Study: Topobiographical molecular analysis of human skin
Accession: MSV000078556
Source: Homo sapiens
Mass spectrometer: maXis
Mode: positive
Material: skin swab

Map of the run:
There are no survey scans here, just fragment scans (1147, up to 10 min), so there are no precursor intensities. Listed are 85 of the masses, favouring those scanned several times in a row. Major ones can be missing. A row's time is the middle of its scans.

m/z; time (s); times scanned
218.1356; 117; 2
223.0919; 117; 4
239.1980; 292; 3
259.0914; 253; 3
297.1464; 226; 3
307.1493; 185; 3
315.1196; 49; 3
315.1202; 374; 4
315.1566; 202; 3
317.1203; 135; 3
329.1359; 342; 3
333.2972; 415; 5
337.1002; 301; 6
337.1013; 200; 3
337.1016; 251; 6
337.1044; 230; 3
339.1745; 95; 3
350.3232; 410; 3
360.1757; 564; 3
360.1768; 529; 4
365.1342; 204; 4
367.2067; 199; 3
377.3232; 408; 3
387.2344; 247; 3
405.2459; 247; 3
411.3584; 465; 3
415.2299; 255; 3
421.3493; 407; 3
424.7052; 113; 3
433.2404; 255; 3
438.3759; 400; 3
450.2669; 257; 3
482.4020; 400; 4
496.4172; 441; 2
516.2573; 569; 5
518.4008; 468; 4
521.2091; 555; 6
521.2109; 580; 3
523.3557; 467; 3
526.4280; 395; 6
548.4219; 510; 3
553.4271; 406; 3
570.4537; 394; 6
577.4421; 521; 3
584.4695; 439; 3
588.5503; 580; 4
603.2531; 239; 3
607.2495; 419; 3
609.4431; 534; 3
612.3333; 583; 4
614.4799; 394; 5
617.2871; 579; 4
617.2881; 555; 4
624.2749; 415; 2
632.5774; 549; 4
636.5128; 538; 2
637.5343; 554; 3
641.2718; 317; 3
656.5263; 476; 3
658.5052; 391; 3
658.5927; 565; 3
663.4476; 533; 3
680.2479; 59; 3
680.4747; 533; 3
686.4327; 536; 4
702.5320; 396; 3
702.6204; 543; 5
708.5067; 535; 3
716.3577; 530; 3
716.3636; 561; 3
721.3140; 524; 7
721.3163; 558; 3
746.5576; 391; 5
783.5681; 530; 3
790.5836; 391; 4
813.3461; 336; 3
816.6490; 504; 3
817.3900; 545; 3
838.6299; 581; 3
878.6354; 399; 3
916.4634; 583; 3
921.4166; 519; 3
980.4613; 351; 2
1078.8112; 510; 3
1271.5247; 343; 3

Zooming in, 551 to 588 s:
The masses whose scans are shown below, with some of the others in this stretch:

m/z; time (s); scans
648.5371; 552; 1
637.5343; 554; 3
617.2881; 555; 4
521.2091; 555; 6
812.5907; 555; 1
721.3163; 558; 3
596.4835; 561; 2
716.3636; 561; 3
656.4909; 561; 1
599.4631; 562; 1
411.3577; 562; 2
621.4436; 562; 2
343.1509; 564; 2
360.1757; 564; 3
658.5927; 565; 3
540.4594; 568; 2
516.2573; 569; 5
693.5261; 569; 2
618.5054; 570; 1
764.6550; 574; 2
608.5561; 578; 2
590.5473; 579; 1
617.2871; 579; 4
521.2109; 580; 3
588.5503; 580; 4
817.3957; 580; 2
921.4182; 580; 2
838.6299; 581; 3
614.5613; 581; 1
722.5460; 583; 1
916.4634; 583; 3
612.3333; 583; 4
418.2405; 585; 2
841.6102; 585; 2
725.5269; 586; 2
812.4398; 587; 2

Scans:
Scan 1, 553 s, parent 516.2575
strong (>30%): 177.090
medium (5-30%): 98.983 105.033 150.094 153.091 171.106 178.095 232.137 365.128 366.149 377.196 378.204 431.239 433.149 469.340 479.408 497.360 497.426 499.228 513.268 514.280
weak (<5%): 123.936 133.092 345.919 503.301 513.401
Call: C28H38NO8+; most likely C28H34O8 as [M+NH4]+. No structure assigned. This scan alone may not settle the call. (p = 0.85).
Peak assignments:
105.033 C7H5O+
153.091 C9H13O2+
177.090 C11H13O2+
366.149 C18H24NO7+
377.196 C21H29O6+
378.204 C24H28NO3+
431.239 C25H35O6+
499.228 C28H35O8+

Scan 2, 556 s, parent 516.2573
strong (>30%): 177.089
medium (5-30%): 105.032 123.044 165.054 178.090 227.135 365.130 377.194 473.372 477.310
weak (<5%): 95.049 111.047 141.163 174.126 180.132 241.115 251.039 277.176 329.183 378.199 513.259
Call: C28H38NO8+; most likely C28H34O8 as [M+NH4]+. No structure assigned. (p = 0.86).
Peak assignments:
95.049 C6H7O+
105.032 C7H5O+
123.044 C7H7O2+
141.163 C10H21+
165.054 C9H9O3+
174.126 C12H16N+
177.089 C11H13O2+
277.176 C17H25O3+
377.194 C21H29O6+

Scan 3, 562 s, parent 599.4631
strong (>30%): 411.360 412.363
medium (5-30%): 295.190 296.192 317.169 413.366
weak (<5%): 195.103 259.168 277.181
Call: C38H63O5+; most likely C38H62O5 as [M+H]+. No structure assigned. (p = 0.70).
Peak assignments:
259.168 C17H23O2+
277.181 C17H25O3+
295.190 C17H27O4+
317.169 C19H25O4+
411.360 C29H47O+
Structure candidates for C38H62O5 [M+H]+, most likely first:
CCC(CCC(C)C1CCC2C3C(=O)C=C4CC(OC(=O)CCCCCCCC(=O)O)CCC4(C)C3CCC12C)C(C)C (in silico) (15%)
something else (85%)

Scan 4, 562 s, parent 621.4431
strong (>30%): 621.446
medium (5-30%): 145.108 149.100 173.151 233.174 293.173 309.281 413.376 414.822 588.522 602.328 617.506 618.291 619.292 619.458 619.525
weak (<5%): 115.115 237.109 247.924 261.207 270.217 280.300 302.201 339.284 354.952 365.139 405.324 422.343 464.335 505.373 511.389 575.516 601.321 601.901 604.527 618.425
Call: Comes out with scan 3, and together they fit one molecule, C38H62O5, as [M+H]+ there and [M+Na]+ here. That would make the ion C38H62NaO5+.

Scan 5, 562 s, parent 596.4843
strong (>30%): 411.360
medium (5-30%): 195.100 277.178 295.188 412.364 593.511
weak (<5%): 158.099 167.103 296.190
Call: Ion formula C35H66NO6+; adduct and structure open. This scan alone may not settle the call. Much of the strong signal is not assigned to this ion.

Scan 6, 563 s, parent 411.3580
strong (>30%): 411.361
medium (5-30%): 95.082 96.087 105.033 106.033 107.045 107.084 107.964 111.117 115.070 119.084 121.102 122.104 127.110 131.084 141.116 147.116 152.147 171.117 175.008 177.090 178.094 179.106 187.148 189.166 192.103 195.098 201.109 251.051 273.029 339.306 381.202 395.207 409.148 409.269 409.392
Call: Ion formula probably C29H47O+. Possibly formed in the source.

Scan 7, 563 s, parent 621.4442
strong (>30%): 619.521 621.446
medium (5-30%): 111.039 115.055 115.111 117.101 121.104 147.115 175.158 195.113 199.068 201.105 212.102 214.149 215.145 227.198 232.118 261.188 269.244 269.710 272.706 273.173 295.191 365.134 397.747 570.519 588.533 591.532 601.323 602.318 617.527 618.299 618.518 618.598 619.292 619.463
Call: Appears at about the same time as scan 3, and together they fit one molecule, C38H62O5, as [M+H]+ there and [M+Na]+ here. That would make the ion C38H62NaO5+.

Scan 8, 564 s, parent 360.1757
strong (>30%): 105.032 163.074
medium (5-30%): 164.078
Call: Likely Di(propylene glycol) dibenzoate, CC(COCC(C)OC(=O)c1ccccc1)OC(=O)c1ccccc1 or a close isomer (C20H22O5, [M+NH4]+). (p = 0.82). Likely class: Benzene and substituted derivatives.
Peak assignments:
105.032 C7H5O+
163.074 C10H11O2+
Structure candidates for C20H22O5 [M+NH4]+, most likely first:
Di(propylene glycol) dibenzoate, CC(COCC(C)OC(=O)c1ccccc1)OC(=O)c1ccccc1 (34%)
2-(2-benzoyloxypropoxy)propyl benzoate, CC(COC(=O)c1ccccc1)OCC(C)OC(=O)c1ccccc1 (14%)
2-(1-benzoyloxypropan-2-yloxy)propyl benzoate, CC(COC(=O)c1ccccc1)OC(C)COC(=O)c1ccccc1 (6%)
3-(3-benzoyloxypropoxy)propyl benzoate, O=C(OCCCOCCCOC(=O)c1ccccc1)c1ccccc1 (4%)
something else (42%)

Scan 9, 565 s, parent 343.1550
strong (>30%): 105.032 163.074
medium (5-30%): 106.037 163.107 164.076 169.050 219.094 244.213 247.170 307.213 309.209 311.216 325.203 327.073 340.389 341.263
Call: [M+H]+ of C20H22O5; a weak lead is Di(propylene glycol) dibenzoate, CC(COCC(C)OC(=O)c1ccccc1)OC(=O)c1ccccc1 or something close to it. This scan alone may not settle the call. (p = 0.69).
Peak assignments:
105.032 C7H5O+
163.074 C10H11O2+
169.050 C8H9O4+
Structure candidates for C20H22O5 [M+H]+, most likely first:
Di(propylene glycol) dibenzoate, CC(COCC(C)OC(=O)c1ccccc1)OC(=O)c1ccccc1 (46%)
3-(3-benzoyloxypropoxy)propyl benzoate, O=C(OCCCOCCCOC(=O)c1ccccc1)c1ccccc1 (10%)
2-(2-benzoyloxypropoxy)propyl benzoate, CC(COC(=O)c1ccccc1)OCC(C)OC(=O)c1ccccc1 (8%)
something else (36%)

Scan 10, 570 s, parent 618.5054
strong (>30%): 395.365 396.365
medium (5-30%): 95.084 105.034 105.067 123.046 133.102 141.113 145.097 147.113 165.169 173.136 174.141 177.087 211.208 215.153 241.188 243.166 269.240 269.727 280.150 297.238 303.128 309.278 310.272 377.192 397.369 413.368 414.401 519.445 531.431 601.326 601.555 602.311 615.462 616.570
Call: Ion formula probably C38H68NO5+. This scan alone may not settle the call.

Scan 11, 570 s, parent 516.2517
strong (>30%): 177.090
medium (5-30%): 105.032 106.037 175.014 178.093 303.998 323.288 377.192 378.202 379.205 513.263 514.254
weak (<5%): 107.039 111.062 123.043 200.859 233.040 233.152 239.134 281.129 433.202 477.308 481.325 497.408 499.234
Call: C28H38NO8+; most likely C28H34O8 as [M+NH4]+. No structure assigned. (p = 0.87).
Peak assignments:
105.032 C7H5O+
123.043 C7H7O2+
177.090 C11H13O2+
233.152 C15H21O2+
281.129 C22H17+
377.192 C21H29O6+
378.202 C24H28NO3+
379.205 C21H31O6+
433.202 C27H29O5+
499.234 C28H35O8+

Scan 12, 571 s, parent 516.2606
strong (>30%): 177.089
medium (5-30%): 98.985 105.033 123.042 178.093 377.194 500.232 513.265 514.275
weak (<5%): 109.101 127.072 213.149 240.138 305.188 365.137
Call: C28H38NO8+; most likely C28H34O8 as [M+NH4]+. No structure assigned. (p = 0.86).
Peak assignments:
105.033 C7H5O+
109.101 C8H13+
123.042 C7H7O2+
177.089 C11H13O2+
213.149 C12H21O3+
240.138 C16H18NO+
305.188 C22H25O+
377.194 C21H29O6+

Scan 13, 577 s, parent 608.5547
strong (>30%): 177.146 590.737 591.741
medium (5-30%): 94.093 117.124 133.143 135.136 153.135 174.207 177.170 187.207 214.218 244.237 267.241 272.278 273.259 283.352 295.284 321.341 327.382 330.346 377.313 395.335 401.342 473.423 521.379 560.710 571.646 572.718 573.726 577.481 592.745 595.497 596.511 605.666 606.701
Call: Ion formula probably C38H74NO4+. This scan alone may not settle the call. Much of the strong signal is not assigned to this ion.

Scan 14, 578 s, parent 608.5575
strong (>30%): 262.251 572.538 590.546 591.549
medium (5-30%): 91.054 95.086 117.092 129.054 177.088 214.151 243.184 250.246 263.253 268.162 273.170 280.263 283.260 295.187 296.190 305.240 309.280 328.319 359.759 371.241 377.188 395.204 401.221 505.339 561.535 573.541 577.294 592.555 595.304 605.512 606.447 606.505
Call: C38H74NO4+; most likely C38H73NO4 as [M+H]+. No structure assigned. (p = 0.76).
Peak assignments:
91.054 C7H7+
95.086 C7H11+
117.092 C6H13O2+
129.054 C6H9O3+
177.088 C11H13O2+
262.251 C18H32N+
280.263 C18H34NO+
283.260 C18H35O2+
295.187 C17H27O4+
309.280 C20H37O2+
328.319 C20H42NO2+
572.538 C38H70NO2+
590.546 C38H72NO3+

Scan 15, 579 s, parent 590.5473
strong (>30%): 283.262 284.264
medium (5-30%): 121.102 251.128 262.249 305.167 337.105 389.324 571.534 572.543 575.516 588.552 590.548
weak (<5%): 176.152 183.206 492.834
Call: Comes out with scan 14, and the two masses fit one molecule, C38H73NO4, as [M+H]+ there and [M+H-H2O]+ here. So this ion is probably C38H72NO3+.
Peak assignments:
121.102 C9H13+
262.249 C18H32N+
283.262 C18H35O2+
572.543 C38H70NO2+
590.548 C38H72NO3+ (precursor)

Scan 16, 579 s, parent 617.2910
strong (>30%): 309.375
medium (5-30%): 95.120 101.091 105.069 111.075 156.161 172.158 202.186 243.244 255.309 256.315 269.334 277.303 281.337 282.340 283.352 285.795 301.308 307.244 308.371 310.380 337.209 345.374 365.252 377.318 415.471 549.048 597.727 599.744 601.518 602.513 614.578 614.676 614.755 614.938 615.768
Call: Ion formula probably C31H46NaO11+. This ion alone may not settle the call.

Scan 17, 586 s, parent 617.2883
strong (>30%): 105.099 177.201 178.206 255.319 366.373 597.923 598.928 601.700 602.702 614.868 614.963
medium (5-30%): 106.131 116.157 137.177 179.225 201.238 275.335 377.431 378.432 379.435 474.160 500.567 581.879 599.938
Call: Ion formula probably C31H46NaO11+. This ion alone may not settle the call.

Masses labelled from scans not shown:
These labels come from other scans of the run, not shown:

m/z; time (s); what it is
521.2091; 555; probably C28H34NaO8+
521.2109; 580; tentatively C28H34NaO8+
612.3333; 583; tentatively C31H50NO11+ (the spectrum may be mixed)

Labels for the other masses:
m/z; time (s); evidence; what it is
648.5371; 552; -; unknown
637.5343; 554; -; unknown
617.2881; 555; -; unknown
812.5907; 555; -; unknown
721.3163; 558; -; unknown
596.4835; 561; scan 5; probably C35H66NO6+ (the spectrum may be mixed)
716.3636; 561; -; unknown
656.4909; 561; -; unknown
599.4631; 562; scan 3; probably C38H62O5 [M+H]+
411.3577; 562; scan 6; tentatively C29H47O+
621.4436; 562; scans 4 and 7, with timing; probably [M+Na]+ of the molecule that gives 599.4631 (C38H62O5)
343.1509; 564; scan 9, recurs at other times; tentatively Di(propylene glycol) dibenzoate or an isomer, C20H22O5 [M+H]+, usually a lab contaminant (perhaps background, or a peak's tail)
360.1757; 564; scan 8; likely Di(propylene glycol) dibenzoate or an isomer, C20H22O5 [M+NH4]+, usually a lab contaminant
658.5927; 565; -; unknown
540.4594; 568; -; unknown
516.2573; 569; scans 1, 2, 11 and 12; probably C28H34O8 [M+NH4]+
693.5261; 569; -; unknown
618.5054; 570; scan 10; tentatively C38H68NO5+
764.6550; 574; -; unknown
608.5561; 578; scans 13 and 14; probably C38H73NO4 [M+H]+
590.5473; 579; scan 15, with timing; probably [M+H-H2O]+ of the molecule that gives 608.5561 (C38H73NO4)
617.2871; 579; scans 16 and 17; tentatively C31H46NaO11+
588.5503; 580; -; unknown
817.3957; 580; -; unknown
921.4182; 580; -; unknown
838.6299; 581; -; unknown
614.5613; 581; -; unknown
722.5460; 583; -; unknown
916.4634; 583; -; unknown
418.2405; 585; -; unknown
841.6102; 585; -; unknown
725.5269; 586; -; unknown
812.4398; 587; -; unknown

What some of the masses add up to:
- At 562 s, 2 masses probably come from one molecule, C38H62O5: 599.4631 [M+H]+ and 621.4436 [M+Na]+.
- At 578 s, 2 masses probably come from one molecule, C38H73NO4: 608.5561 [M+H]+ and 590.5473 [M+H-H2O]+.